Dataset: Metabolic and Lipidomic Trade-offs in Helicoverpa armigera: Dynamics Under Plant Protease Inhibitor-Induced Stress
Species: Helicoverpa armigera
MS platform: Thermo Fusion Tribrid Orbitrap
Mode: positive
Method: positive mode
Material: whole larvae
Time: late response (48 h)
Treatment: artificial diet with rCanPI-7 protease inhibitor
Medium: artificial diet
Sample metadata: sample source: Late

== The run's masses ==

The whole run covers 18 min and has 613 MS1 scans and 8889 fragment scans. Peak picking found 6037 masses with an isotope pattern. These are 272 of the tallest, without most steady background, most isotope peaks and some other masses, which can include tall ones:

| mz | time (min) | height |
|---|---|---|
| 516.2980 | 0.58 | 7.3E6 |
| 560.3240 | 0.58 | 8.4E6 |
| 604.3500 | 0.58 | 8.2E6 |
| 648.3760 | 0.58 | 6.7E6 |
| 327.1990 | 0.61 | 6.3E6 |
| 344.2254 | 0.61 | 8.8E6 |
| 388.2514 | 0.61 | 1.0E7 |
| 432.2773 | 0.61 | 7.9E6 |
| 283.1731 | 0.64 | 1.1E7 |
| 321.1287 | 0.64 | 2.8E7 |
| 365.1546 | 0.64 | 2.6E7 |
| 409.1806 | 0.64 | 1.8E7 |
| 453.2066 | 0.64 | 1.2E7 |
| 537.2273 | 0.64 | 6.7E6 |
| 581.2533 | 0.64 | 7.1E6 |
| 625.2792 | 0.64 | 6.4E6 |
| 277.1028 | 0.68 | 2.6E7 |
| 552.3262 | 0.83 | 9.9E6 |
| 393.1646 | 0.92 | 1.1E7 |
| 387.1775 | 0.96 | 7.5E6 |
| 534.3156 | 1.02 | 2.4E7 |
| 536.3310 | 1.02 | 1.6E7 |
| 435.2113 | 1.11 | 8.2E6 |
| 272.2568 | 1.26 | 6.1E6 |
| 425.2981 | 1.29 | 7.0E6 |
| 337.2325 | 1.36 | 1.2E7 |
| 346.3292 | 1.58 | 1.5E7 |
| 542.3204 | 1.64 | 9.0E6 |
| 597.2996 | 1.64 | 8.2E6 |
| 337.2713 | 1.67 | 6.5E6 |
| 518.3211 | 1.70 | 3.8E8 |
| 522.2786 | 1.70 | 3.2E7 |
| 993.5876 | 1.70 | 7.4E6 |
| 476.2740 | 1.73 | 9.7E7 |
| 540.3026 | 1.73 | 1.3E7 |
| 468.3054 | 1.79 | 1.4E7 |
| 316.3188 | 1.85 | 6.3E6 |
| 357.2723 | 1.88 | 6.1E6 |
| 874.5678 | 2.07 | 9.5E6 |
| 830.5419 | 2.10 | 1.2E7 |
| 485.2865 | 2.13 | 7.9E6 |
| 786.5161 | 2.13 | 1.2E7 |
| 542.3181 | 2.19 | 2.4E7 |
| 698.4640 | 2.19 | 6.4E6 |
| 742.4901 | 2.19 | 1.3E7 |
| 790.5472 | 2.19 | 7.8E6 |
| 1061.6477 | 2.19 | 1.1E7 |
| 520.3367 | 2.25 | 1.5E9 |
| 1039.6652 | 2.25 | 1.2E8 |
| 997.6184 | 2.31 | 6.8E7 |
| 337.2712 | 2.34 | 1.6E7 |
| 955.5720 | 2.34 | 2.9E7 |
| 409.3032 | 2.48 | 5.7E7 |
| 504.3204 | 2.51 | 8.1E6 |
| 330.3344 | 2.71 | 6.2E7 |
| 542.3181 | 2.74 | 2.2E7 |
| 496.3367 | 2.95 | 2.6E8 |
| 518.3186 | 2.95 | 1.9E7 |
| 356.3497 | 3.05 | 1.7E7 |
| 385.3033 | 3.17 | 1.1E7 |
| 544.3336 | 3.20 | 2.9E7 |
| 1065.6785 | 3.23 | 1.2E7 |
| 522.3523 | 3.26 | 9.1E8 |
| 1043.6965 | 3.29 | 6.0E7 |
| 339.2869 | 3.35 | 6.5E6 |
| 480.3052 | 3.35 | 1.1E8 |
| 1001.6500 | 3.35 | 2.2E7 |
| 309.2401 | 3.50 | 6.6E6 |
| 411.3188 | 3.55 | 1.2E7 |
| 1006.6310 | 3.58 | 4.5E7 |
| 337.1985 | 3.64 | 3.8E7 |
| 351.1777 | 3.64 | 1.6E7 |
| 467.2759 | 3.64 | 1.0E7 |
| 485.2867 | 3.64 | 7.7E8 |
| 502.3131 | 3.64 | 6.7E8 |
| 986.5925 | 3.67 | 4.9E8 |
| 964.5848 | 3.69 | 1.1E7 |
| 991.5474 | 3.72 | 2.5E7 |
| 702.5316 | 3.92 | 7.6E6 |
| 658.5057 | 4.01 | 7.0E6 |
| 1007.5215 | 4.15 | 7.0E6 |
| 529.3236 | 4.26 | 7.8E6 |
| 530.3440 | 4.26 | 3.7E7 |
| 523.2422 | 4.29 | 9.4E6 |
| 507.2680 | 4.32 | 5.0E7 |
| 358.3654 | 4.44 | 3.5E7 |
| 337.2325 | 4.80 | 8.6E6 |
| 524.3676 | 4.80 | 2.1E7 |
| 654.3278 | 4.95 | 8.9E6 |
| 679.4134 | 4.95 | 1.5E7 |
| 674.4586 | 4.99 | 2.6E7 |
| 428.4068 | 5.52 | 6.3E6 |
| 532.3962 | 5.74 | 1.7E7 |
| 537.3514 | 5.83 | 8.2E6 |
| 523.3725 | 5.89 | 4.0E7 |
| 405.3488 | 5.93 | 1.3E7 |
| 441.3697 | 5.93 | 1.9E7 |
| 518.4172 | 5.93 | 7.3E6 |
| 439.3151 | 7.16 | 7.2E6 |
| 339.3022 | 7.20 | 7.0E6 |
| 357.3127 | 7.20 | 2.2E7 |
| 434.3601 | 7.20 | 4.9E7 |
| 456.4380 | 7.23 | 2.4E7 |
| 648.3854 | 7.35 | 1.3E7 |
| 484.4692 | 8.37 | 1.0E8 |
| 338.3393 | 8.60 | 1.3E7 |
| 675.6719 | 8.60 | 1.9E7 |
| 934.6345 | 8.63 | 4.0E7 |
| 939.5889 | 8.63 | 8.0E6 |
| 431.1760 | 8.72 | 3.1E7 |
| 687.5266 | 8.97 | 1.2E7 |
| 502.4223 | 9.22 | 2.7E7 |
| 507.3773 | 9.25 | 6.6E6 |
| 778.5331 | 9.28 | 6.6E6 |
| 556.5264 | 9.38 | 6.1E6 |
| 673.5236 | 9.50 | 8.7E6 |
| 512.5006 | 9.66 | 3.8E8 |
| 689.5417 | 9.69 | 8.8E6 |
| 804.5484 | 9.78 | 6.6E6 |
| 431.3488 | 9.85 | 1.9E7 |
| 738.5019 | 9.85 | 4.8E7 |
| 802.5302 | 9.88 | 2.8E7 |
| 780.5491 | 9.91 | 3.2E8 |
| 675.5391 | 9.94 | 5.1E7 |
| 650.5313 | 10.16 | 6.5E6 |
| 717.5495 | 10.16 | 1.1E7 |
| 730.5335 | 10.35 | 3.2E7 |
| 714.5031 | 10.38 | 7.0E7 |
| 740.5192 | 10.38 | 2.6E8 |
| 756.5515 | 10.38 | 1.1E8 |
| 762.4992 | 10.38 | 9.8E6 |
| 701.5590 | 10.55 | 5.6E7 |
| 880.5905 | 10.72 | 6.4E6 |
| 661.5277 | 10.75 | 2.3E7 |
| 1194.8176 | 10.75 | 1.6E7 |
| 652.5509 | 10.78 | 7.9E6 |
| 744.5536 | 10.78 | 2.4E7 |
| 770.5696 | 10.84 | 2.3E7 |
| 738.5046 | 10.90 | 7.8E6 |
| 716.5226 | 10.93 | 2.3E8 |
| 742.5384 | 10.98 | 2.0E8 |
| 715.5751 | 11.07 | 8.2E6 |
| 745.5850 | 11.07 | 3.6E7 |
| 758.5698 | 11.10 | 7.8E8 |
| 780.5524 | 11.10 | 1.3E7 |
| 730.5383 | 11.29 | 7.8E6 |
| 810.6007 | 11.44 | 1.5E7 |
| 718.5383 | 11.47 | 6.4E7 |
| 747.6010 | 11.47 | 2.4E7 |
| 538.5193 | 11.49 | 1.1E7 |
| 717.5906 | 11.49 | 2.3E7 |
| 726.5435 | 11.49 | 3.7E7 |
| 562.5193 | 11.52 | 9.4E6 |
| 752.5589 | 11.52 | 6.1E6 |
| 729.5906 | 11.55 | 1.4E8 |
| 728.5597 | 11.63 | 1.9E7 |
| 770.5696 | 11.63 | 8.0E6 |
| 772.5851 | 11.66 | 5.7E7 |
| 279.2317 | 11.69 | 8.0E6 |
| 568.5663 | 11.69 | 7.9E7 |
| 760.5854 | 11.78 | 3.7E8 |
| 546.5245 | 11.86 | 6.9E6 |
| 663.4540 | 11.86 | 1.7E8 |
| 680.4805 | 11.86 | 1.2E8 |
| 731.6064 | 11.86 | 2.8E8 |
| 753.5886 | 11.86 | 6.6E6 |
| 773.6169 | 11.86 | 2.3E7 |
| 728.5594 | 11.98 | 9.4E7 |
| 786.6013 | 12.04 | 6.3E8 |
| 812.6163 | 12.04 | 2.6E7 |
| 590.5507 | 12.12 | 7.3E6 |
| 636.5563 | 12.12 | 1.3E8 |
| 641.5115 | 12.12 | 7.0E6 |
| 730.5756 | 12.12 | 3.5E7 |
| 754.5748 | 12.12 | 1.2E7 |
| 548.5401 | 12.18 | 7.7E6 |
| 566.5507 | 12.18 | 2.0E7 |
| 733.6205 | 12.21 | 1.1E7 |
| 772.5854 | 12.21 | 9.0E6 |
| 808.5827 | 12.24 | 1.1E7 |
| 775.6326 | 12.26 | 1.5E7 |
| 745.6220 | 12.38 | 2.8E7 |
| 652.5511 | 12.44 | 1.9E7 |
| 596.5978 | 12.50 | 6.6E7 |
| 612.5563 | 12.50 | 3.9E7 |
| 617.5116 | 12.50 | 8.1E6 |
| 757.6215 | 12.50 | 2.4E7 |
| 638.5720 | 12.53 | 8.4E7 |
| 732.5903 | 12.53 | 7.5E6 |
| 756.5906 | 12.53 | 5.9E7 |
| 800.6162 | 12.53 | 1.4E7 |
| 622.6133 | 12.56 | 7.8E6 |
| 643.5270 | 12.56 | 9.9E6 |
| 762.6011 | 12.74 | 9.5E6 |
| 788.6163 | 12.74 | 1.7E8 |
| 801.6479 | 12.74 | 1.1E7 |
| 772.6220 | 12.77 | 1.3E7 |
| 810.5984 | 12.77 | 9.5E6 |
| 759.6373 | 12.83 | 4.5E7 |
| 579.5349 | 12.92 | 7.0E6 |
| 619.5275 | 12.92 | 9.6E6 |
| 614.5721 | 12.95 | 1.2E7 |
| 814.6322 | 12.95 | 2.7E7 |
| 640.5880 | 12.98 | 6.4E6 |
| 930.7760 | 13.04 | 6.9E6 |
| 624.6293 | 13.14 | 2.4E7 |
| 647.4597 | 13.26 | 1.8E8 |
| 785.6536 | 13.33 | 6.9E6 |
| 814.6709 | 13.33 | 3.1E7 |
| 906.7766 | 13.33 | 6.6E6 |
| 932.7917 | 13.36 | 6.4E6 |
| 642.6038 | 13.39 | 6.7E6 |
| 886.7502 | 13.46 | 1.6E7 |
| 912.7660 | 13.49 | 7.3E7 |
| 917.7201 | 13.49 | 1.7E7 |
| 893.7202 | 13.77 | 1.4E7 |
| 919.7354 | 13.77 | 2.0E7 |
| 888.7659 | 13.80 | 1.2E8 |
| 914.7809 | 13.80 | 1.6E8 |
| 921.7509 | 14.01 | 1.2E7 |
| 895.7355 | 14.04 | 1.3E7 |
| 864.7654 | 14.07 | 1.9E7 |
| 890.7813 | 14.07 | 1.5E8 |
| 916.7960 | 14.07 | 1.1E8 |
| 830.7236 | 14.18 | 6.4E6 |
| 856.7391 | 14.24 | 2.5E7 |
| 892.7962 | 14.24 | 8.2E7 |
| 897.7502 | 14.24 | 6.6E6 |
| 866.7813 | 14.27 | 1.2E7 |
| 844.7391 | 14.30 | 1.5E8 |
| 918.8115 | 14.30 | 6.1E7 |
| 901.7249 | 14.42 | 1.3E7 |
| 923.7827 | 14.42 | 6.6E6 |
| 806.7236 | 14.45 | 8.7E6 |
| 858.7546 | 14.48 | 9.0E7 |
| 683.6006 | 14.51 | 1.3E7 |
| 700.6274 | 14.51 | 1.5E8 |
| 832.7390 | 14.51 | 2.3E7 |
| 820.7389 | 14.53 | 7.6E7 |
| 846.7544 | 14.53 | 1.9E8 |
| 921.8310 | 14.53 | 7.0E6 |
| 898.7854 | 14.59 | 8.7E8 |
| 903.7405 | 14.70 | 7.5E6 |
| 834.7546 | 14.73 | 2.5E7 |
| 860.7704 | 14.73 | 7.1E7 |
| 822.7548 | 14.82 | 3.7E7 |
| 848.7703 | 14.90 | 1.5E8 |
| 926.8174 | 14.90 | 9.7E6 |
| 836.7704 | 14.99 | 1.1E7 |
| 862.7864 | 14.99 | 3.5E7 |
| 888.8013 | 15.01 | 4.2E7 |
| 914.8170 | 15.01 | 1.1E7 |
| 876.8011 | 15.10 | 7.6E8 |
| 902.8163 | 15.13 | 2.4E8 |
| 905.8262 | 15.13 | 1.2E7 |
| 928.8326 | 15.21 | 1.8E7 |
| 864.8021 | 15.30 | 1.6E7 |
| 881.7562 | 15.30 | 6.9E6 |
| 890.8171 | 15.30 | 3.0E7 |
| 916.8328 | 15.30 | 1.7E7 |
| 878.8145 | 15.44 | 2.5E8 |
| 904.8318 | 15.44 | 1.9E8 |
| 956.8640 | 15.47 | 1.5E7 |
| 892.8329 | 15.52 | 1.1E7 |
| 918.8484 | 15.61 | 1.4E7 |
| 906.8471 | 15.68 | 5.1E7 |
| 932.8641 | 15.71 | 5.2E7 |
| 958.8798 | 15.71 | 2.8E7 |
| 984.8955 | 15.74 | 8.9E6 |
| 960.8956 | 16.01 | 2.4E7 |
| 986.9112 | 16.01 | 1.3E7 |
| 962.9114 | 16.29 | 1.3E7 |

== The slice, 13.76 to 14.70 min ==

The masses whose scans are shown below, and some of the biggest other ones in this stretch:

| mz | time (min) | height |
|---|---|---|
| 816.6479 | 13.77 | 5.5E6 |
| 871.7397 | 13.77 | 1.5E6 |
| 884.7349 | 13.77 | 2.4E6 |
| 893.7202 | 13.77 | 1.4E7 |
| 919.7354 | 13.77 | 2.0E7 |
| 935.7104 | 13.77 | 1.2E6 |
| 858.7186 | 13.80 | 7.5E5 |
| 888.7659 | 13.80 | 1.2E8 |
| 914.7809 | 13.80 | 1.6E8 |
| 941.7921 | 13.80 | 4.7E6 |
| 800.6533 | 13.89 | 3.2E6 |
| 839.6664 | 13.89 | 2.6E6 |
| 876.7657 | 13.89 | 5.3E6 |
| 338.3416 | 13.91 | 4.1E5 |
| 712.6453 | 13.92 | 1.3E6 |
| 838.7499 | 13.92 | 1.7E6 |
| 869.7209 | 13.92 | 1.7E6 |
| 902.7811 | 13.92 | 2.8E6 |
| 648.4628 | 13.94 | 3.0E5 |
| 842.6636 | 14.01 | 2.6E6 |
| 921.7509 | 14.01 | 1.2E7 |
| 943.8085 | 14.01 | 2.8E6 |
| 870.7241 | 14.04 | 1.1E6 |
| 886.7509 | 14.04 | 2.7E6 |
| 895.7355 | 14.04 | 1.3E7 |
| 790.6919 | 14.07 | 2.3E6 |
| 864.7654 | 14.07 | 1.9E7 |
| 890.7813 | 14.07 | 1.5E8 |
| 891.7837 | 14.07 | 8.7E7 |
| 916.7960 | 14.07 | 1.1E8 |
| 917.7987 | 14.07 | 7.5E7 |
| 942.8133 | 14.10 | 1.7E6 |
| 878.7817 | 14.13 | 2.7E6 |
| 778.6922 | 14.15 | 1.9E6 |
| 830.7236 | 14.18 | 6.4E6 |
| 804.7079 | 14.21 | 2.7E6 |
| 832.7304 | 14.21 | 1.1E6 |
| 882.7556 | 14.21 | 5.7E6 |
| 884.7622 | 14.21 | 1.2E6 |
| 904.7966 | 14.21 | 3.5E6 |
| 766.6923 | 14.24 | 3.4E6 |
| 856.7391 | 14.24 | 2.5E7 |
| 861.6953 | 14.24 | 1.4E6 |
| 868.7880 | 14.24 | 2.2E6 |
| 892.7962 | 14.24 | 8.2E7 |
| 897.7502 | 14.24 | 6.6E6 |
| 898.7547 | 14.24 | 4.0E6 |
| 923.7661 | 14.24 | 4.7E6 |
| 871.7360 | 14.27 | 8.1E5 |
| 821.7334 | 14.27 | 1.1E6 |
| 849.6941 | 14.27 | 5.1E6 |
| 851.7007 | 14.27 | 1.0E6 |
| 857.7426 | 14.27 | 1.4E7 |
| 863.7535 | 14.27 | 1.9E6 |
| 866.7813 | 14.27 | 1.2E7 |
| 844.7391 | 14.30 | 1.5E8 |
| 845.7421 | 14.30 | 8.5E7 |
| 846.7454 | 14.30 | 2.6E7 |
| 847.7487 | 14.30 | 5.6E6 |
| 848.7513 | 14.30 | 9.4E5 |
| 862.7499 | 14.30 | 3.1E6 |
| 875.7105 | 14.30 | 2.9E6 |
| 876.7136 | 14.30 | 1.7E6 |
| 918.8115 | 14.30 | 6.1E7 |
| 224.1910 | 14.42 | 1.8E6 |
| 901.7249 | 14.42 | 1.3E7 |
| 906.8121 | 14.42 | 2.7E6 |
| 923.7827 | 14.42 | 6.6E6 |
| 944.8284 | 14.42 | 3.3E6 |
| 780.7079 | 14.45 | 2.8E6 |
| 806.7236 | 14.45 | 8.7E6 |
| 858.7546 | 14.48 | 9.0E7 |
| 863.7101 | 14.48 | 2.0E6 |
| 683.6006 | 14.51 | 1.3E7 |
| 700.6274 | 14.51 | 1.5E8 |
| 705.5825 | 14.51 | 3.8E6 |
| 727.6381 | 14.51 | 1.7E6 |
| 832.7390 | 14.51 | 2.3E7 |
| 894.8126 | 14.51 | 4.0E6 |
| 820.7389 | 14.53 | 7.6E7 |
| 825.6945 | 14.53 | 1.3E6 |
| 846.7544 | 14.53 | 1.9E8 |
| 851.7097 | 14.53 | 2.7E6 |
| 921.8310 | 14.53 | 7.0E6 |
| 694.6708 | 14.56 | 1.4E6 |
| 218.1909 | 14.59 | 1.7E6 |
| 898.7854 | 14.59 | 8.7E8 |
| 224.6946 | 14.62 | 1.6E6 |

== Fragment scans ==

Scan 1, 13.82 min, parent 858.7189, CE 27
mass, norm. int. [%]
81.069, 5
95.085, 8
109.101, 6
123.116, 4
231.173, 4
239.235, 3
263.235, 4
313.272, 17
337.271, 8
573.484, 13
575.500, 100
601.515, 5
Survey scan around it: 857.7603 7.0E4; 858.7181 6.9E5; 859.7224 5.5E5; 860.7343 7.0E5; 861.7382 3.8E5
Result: Assigned product ions: 575.500 C37H67O4+, 573.484 C37H65O4+, 337.271 C21H37O3+, 313.272 C19H37O3+. Best ion formula, uncertain: C53H96NO7+.

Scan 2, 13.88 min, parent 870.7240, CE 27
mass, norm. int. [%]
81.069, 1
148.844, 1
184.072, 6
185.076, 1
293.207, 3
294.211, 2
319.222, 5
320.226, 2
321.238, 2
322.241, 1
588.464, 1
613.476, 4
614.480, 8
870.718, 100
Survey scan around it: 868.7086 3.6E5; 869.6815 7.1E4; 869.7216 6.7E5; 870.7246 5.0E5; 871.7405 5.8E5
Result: By mass alone: 81.069 C6H9+.

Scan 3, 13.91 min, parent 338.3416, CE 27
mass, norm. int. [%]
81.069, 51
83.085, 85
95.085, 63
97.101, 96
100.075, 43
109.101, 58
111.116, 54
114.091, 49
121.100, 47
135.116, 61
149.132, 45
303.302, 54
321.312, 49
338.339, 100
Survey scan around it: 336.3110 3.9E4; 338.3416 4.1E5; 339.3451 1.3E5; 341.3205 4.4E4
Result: Neutral losses: NH3 to 321.312, H2O + NH3 to 303.302. Fragment formulas: 97.101 C7H13+, 95.085 C7H11+, 83.085 C6H11+. Ion C22H44NO+, likely [M+H]+ of C22H43NO; structure open. (p = 0.96) Likely class: Fatty Acyls.

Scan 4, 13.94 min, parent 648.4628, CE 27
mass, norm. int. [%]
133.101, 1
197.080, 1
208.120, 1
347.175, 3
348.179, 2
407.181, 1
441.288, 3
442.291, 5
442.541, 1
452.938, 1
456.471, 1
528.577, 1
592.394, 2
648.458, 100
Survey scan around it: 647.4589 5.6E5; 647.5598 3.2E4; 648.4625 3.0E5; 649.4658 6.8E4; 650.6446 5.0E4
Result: Composition C42H64O3P+; not identified further. What was isolated is the M+1 isotope of that ion.

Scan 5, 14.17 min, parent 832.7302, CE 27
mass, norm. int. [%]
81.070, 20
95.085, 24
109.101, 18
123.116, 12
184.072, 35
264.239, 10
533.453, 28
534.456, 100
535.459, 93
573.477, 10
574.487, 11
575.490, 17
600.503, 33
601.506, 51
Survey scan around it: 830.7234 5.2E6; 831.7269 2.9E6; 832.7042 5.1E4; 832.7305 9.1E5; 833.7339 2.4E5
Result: By mass alone: 123.116 C9H15+, 109.101 C8H13+, 95.085 C7H11+, 81.070 C6H9+.

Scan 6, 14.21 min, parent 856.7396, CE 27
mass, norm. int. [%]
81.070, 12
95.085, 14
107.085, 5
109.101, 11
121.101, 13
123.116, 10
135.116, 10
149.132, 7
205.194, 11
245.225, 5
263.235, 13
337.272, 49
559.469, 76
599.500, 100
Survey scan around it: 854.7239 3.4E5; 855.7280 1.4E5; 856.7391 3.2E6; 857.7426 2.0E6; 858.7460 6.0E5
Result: Assigned product ions: 599.500 C39H67O4+, 559.469 C36H63O4+, 337.272 C21H37O3+, 95.085 C7H11+. triacylglycerol; TG 51:5; C54H94O6; [M+NH4]+.

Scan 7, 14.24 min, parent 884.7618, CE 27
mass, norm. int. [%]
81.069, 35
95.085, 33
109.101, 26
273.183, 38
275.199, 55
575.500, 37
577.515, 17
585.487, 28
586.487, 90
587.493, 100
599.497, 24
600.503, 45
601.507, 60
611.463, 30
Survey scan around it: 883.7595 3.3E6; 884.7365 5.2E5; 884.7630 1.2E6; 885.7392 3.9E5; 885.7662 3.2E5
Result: Composition C56H100NO6+; not identified further. (p = 0.93) Likely class: Glycerolipids. What was isolated is the M+2 isotope of that ion.

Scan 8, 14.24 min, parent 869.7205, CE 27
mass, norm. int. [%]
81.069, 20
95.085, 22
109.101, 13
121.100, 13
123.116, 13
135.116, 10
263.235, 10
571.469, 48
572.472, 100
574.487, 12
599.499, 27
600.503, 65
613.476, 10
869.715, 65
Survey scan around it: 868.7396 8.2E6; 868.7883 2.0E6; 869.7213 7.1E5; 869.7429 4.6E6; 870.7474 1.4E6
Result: Best ion formula, uncertain: C53H98NaO7+. The spectrum may be mixed.

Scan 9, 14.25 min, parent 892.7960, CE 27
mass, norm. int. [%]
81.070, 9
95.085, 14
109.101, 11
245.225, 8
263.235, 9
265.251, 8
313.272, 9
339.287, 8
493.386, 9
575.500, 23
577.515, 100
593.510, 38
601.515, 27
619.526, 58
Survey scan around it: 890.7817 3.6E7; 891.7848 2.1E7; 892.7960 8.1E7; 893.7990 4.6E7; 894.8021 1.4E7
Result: Assigned ions: 619.526 C39H71O5+, 577.515 C37H69O4+. Ion C55H106NO7+, likely [M+NH4]+ of C55H102O7; structure open. (p = 0.97) Likely class: Glycerolipids.

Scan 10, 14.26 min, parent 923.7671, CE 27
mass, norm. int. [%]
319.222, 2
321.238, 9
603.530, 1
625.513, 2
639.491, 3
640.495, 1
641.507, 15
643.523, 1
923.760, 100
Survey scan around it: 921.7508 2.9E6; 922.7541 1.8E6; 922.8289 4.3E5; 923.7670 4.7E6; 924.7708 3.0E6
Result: Assigned ions: 639.491 C39H68NaO5+, 321.238 C18H34NaO3+, 319.222 C18H32NaO3+. Ion C57H104NaO7+, likely [M+Na]+ of C57H104O7; structure open. (p = 0.96) Likely class: Glycerolipids.

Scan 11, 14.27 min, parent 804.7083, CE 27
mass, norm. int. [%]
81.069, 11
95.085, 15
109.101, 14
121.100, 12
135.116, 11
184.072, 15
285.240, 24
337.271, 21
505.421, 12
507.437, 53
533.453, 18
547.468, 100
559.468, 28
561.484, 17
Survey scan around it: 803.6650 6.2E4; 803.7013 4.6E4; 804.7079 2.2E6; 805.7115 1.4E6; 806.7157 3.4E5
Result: Fragment formulas: 547.468 C35H63O4+, 507.437 C32H59O4+. Lipid: TG 47:3 (C50H90O6, [M+NH4]+).

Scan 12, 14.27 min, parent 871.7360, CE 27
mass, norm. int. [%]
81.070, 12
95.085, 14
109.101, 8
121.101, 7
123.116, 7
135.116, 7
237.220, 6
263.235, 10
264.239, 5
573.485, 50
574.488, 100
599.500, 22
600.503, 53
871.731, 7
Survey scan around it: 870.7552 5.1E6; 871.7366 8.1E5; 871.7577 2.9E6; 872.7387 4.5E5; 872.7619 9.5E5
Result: By mass alone: 123.116 C9H15+, 121.101 C9H13+, 109.101 C8H13+, 95.085 C7H11+, 81.070 C6H9+. The spectrum may be mixed.

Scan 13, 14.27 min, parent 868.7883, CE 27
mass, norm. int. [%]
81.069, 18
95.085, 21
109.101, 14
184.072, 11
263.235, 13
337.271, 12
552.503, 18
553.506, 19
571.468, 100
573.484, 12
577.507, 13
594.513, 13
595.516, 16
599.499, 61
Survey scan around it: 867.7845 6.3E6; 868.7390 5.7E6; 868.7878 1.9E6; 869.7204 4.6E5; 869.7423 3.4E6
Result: Best ion formula, uncertain: C53H104NO7+. What was isolated is the M+2 isotope of that ion. The spectrum may be mixed.

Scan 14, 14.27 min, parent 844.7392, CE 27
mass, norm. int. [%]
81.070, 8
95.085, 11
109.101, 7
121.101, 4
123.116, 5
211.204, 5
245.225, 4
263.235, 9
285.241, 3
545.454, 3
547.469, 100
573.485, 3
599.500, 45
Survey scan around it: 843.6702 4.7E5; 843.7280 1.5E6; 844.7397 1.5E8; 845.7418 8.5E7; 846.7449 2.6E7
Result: Lipid: TG 50:4 (C53H94O6, [M+NH4]+).

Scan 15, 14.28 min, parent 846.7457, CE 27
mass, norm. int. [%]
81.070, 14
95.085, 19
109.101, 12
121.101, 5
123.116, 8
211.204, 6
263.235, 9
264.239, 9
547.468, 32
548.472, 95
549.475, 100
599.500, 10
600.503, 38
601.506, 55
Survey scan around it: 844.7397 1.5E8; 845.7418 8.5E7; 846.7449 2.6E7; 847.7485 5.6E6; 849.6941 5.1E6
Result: Composition C53H98NO6+; not identified further. (p = 0.95) Likely class: Glycerolipids. What was isolated is the M+2 isotope of that ion.

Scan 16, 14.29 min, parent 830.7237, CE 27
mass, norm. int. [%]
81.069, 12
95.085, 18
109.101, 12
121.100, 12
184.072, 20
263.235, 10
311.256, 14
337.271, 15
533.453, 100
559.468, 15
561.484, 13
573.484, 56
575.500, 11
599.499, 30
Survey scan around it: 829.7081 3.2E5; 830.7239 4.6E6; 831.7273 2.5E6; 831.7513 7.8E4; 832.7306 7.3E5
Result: triacylglycerol; TG 49:4; C52H92O6; [M+NH4]+. Only the total of carbons and double bonds is known.

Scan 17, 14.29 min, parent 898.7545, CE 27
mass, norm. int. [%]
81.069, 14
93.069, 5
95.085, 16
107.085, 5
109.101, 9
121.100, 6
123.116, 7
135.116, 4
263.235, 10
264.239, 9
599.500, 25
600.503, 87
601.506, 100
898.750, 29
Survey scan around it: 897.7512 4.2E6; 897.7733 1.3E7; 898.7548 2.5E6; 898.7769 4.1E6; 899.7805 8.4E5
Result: Composition C55H102NaO7+; not identified further. (p = 0.97) Likely class: Glycerolipids. What was isolated is the M+1 isotope of that ion. The spectrum may be mixed.

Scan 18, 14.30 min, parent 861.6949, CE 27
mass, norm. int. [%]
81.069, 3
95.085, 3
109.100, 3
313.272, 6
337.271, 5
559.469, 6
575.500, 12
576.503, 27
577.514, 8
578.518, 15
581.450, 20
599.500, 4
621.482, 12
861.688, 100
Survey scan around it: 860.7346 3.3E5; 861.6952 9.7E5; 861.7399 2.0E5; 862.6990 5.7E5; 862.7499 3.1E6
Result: Appears at about the same time as scan 6, and the two masses fit one molecule, C54H94O6, as [M+NH4]+ there and [M+Na]+ here. The ion is then C54H94NaO6+.

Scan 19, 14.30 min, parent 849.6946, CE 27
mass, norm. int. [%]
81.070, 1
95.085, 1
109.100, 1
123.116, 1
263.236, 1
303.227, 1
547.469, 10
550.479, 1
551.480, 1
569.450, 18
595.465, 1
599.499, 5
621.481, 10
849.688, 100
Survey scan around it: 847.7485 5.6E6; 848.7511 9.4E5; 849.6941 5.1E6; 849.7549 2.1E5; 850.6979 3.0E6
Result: Appears at about the same time as scan 14, and the two masses fit one molecule, C53H94O6, as [M+NH4]+ there and [M+Na]+ here. The ion is then C53H94NaO6+.

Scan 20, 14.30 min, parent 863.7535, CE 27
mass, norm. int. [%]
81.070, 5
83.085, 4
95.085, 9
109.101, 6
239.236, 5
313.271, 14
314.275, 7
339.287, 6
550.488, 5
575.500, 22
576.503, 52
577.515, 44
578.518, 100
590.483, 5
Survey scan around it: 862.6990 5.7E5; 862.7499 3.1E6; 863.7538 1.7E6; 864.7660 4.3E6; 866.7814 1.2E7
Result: Composition C53H100NO7+; not identified further. What was isolated is the M+1 isotope of that ion.

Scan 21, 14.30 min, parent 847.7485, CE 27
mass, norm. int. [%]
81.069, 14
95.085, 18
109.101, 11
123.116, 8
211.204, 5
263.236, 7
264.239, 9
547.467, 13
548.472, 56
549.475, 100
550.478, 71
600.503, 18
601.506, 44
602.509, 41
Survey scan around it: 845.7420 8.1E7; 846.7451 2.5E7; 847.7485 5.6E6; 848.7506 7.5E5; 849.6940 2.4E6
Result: Composition C52H99N2O6+; not identified further. Another ion of the same compound would help confirm this. (p = 0.97)

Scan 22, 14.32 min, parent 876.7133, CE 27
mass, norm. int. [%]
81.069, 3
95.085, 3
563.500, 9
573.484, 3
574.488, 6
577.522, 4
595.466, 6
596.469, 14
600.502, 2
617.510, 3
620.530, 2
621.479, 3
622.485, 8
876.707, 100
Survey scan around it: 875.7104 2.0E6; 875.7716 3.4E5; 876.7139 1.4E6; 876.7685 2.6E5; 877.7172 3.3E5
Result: Composition C55H96NaO6+; not identified further. (p = 0.96) Likely class: Glycerolipids. What was isolated is the M+1 isotope of that ion.

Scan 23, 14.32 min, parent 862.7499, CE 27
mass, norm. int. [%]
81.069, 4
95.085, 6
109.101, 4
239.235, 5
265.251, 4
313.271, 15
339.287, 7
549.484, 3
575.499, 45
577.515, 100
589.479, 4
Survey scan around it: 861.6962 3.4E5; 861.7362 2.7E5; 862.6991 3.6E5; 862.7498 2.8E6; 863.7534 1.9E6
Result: Assigned ions: 577.515 C37H69O4+, 575.499 C37H67O4+, 313.271 C19H37O3+. Ion C53H100NO7+, likely [M+NH4]+ of C53H96O7; structure open. (p = 0.94) Likely class: Glycerolipids.

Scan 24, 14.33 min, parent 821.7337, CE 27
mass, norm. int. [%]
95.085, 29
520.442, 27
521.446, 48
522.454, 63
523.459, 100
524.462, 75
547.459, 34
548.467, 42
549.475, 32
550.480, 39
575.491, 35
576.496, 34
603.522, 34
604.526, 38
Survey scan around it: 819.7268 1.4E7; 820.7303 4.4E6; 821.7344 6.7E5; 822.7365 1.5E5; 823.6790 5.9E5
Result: Composition C50H97N2O6+; not identified further. Another ion of the same compound would help confirm this. (p = 0.97)

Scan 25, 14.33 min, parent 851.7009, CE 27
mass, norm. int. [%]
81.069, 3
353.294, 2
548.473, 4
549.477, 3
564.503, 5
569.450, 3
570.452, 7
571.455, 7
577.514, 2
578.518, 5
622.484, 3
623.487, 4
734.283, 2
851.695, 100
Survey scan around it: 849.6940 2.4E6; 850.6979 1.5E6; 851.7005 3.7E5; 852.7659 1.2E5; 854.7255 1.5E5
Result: Best ion formula, uncertain: C53H94NaO6+. What was isolated is the M+2 isotope of that ion.

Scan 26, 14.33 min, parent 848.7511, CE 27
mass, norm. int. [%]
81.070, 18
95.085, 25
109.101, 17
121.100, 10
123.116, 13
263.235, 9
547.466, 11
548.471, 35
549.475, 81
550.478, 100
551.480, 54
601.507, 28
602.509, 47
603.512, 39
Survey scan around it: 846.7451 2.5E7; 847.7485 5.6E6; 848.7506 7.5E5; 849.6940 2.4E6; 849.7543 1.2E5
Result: By mass alone: 123.116 C9H15+, 121.100 C9H13+, 109.101 C8H13+, 95.085 C7H11+, 81.070 C6H9+.

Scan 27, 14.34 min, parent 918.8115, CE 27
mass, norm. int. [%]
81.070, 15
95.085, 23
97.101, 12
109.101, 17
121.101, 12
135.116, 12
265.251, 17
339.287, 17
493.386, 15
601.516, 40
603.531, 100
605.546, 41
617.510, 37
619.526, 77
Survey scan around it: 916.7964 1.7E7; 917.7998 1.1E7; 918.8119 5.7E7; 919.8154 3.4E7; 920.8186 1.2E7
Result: Assigned ions: 619.526 C39H71O5+, 605.546 C39H73O4+, 603.531 C39H71O4+. Ion C57H108NO7+, likely [M+NH4]+ of C57H104O7; structure open. (p = 0.98) Likely class: Glycerolipids.

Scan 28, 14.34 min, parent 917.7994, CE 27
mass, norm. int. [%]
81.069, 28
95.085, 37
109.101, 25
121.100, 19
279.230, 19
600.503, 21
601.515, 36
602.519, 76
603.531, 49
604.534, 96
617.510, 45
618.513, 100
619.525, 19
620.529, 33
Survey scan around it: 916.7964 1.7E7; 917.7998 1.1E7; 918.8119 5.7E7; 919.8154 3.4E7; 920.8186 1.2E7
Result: Composition C57H106NO7+; not identified further. (p = 0.96) Likely class: Glycerolipids. What was isolated is the M+1 isotope of that ion.

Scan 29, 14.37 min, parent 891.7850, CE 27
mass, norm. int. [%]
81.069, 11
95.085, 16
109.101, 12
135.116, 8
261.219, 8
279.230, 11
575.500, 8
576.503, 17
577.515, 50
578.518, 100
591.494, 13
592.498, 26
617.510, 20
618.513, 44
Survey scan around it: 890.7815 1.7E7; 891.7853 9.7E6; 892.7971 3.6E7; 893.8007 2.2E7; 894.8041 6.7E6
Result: Composition C55H104NO7+; not identified further. What was isolated is the M+1 isotope of that ion.

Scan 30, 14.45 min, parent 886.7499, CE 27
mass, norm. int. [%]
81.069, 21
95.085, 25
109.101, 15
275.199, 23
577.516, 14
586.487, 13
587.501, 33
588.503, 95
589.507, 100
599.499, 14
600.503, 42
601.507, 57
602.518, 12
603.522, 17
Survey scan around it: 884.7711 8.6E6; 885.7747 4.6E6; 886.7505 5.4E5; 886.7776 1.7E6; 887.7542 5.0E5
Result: Composition C55H100NO7+; not identified further. (p = 0.93) Likely class: Glycerolipids. This scan alone may not settle the call. The spectrum may be mixed.

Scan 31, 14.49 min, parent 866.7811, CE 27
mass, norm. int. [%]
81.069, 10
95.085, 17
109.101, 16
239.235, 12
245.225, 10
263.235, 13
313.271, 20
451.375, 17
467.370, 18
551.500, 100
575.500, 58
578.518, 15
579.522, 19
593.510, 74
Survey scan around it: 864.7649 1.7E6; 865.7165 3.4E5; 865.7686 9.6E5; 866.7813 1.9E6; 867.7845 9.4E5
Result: Peaks explained: 593.510 C37H69O5+, 551.500 C35H67O4+. Composition C53H104NO7+; not identified further. (p = 0.96) Likely class: Glycerolipids.

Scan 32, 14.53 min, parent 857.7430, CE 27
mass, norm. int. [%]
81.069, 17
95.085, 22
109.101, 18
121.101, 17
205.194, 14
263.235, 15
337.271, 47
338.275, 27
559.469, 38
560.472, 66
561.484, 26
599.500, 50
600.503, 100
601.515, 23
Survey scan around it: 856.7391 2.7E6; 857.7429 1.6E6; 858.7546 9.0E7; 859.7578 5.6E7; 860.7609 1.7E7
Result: Composition C54H98NO6+; not identified further. (p = 0.97) Likely class: Glycerolipids. What was isolated is the M+1 isotope of that ion.

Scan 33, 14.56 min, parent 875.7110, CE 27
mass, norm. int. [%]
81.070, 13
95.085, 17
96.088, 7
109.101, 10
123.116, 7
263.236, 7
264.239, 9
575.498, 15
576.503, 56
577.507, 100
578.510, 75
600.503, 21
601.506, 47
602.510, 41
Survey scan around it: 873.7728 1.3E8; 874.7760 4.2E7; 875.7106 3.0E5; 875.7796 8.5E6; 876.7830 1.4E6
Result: Composition C55H96NaO6+; not identified further. This scan alone may not settle the call. The spectrum may be mixed.

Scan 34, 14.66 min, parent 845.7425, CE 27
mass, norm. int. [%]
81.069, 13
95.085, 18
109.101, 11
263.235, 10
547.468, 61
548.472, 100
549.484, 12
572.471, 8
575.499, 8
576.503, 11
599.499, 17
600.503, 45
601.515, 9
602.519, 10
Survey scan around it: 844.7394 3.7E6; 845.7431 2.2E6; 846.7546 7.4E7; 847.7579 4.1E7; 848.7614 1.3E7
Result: Composition C53H98NO6+; not identified further. What was isolated is the M+1 isotope of that ion.

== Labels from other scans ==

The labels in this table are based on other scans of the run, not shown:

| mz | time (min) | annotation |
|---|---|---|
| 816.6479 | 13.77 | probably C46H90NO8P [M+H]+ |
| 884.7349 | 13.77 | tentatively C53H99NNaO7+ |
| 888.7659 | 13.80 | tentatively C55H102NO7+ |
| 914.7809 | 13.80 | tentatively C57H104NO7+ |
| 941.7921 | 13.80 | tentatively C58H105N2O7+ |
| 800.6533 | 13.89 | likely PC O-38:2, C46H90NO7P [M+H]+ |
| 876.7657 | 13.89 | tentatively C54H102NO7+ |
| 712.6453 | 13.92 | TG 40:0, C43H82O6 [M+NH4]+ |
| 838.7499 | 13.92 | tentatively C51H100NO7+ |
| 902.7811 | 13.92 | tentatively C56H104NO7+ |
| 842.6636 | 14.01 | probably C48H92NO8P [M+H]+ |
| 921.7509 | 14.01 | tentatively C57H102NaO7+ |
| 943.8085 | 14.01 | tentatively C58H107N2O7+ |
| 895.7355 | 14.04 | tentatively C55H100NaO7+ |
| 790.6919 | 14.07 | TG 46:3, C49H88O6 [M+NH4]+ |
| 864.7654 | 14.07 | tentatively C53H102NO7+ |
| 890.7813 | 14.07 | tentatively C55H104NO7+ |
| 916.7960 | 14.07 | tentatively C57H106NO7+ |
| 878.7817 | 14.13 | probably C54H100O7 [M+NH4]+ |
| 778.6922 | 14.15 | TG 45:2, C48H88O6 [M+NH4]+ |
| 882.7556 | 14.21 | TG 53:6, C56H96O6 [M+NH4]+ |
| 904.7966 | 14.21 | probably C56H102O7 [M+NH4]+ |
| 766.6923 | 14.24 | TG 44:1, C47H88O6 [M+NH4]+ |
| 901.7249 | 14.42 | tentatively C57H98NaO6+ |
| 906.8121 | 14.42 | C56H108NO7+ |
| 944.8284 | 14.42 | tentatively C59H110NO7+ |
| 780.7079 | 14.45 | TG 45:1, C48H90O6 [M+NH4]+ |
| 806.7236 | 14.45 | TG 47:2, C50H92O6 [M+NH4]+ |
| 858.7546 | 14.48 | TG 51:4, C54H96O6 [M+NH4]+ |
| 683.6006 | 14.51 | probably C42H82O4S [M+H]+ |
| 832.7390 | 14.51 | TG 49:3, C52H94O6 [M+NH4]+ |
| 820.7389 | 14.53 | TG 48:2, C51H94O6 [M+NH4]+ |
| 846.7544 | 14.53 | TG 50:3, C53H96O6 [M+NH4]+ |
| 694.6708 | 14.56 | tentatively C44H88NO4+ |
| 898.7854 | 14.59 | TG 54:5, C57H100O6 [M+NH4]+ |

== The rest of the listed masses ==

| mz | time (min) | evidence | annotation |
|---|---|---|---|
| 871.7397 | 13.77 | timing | probably [M+H]+ of the molecule that gives 888.7659 (tentatively C55H98O7) |
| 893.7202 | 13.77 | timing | probably [M+Na]+ of the molecule that gives 888.7659 (tentatively C55H98O7) |
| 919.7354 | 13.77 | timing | probably [M+Na]+ of the molecule that gives 914.7809 (tentatively C57H100O7) |
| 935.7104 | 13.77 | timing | probably [M+K]+ of the molecule that gives 914.7809 (tentatively C57H100O7) |
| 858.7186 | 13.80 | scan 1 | tentatively C53H96NO7+ |
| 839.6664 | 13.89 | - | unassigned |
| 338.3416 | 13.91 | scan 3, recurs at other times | probably C22H43NO [M+H]+ (perhaps background, or a peak's tail) |
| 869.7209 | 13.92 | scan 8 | tentatively C53H98NaO7+ (the spectrum may be mixed) |
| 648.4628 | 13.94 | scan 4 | perhaps an isotope peak of C42H64O3P+ |
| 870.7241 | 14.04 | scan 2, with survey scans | probably an isotope peak of 869.7209 |
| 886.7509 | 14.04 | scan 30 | probably C55H100NO7+ (the spectrum may be mixed) |
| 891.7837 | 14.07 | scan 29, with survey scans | probably an isotope peak of 890.7813 |
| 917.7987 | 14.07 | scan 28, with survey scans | probably an isotope peak of 916.7960 |
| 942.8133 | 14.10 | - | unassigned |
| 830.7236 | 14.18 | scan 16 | TG 49:4, C52H92O6 [M+NH4]+ |
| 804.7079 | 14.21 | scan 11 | TG 47:3, C50H90O6 [M+NH4]+ |
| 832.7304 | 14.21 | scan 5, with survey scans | probably an isotope peak of 830.7236 |
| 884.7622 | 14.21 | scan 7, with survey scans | probably an isotope peak of 882.7556 |
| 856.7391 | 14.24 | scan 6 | TG 51:5, C54H94O6 [M+NH4]+ |
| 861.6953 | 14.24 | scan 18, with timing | probably [M+Na]+ of the molecule that gives 856.7391 (TG 51:5) |
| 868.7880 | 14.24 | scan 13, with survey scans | probably an isotope peak of 866.7813 |
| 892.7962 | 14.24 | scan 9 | probably C55H102O7 [M+NH4]+ |
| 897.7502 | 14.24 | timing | probably [M+Na]+ of the molecule that gives 892.7962 (C55H102O7) |
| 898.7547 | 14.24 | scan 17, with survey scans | probably an isotope peak of 897.7502 |
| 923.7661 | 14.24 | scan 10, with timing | probably [M+Na]+ of the molecule that gives 918.8115 (C57H104O7) |
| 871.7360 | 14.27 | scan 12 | unassigned |
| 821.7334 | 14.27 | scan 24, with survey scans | probably an isotope peak of 818.7234, and not the ion that its scan alone suggests |
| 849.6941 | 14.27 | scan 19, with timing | probably [M+Na]+ of the molecule that gives 844.7391 (TG 50:4) |
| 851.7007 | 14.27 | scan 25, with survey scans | probably an isotope peak of 849.6941 |
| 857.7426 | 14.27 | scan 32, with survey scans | probably an isotope peak of 856.7391 |
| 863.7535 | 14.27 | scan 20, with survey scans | probably an isotope peak of 862.7499 |
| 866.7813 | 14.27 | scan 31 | C53H104NO7+ |
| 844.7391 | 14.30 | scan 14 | TG 50:4, C53H94O6 [M+NH4]+ |
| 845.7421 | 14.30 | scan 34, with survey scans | probably an isotope peak of 844.7391 |
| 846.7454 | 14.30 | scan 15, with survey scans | probably an isotope peak of 844.7391 |
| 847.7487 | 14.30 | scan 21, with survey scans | probably an isotope peak of 844.7391, and not the ion that its scan alone suggests |
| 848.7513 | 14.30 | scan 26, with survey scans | probably an isotope peak of 844.7391 |
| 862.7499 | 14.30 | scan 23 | probably C53H96O7 [M+NH4]+ |
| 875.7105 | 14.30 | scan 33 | probably C55H96NaO6+ (the spectrum may be mixed) |
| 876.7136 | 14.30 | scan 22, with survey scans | probably an isotope peak of 875.7105 |
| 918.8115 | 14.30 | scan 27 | probably C57H104O7 [M+NH4]+ |
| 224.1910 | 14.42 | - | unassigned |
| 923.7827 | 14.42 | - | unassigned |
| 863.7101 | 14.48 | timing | probably [M+Na]+ of the molecule that gives 858.7546 (TG 51:4) |
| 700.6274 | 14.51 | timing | probably [M+NH4]+ of the molecule that gives 683.6006 (C42H82O4S) |
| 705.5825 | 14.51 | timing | probably [M+Na]+ of the molecule that gives 683.6006 (C42H82O4S) |
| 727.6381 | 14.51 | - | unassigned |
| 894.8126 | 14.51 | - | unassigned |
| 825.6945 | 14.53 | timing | probably [M+Na]+ of the molecule that gives 820.7389 (TG 48:2) |
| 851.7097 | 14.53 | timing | probably [M+Na]+ of the molecule that gives 846.7544 (TG 50:3) |
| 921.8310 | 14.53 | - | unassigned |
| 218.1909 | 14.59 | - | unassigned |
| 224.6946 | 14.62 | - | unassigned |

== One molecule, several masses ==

- At 13.80 min, 3 masses probably come from one molecule, C57H100O7: 914.7809 [M+NH4]+, 919.7354 [M+Na]+ and 935.7104 [M+K]+.
- At 13.80 min, 3 masses probably come from one molecule, C55H98O7: 888.7659 [M+NH4]+, 871.7397 [M+H]+ and 893.7202 [M+Na]+.
- At 14.24 min, 2 masses probably come from one molecule, TG 51:5 (C54H94O6): 856.7391 [M+NH4]+ and 861.6953 [M+Na]+.
- At 14.24 min, 2 masses probably come from one molecule, C55H102O7: 892.7962 [M+NH4]+ and 897.7502 [M+Na]+.
- At 14.30 min, 2 masses probably come from one molecule, TG 50:4 (C53H94O6): 844.7391 [M+NH4]+ and 849.6941 [M+Na]+.
- At 14.30 min, 2 masses probably come from one molecule, C57H104O7: 918.8115 [M+NH4]+ and 923.7661 [M+Na]+.
- At 14.48 min, 2 masses probably come from one molecule, TG 51:4 (C54H96O6): 858.7546 [M+NH4]+ and 863.7101 [M+Na]+.
- At 14.51 min, 3 masses probably come from one molecule, C42H82O4S: 683.6006 [M+H]+, 705.5825 [M+Na]+ and 700.6274 [M+NH4]+.
- At 14.53 min, 2 masses probably come from one molecule, TG 50:3 (C53H96O6): 846.7544 [M+NH4]+ and 851.7097 [M+Na]+.
- At 14.53 min, 2 masses probably come from one molecule, TG 48:2 (C51H94O6): 820.7389 [M+NH4]+ and 825.6945 [M+Na]+.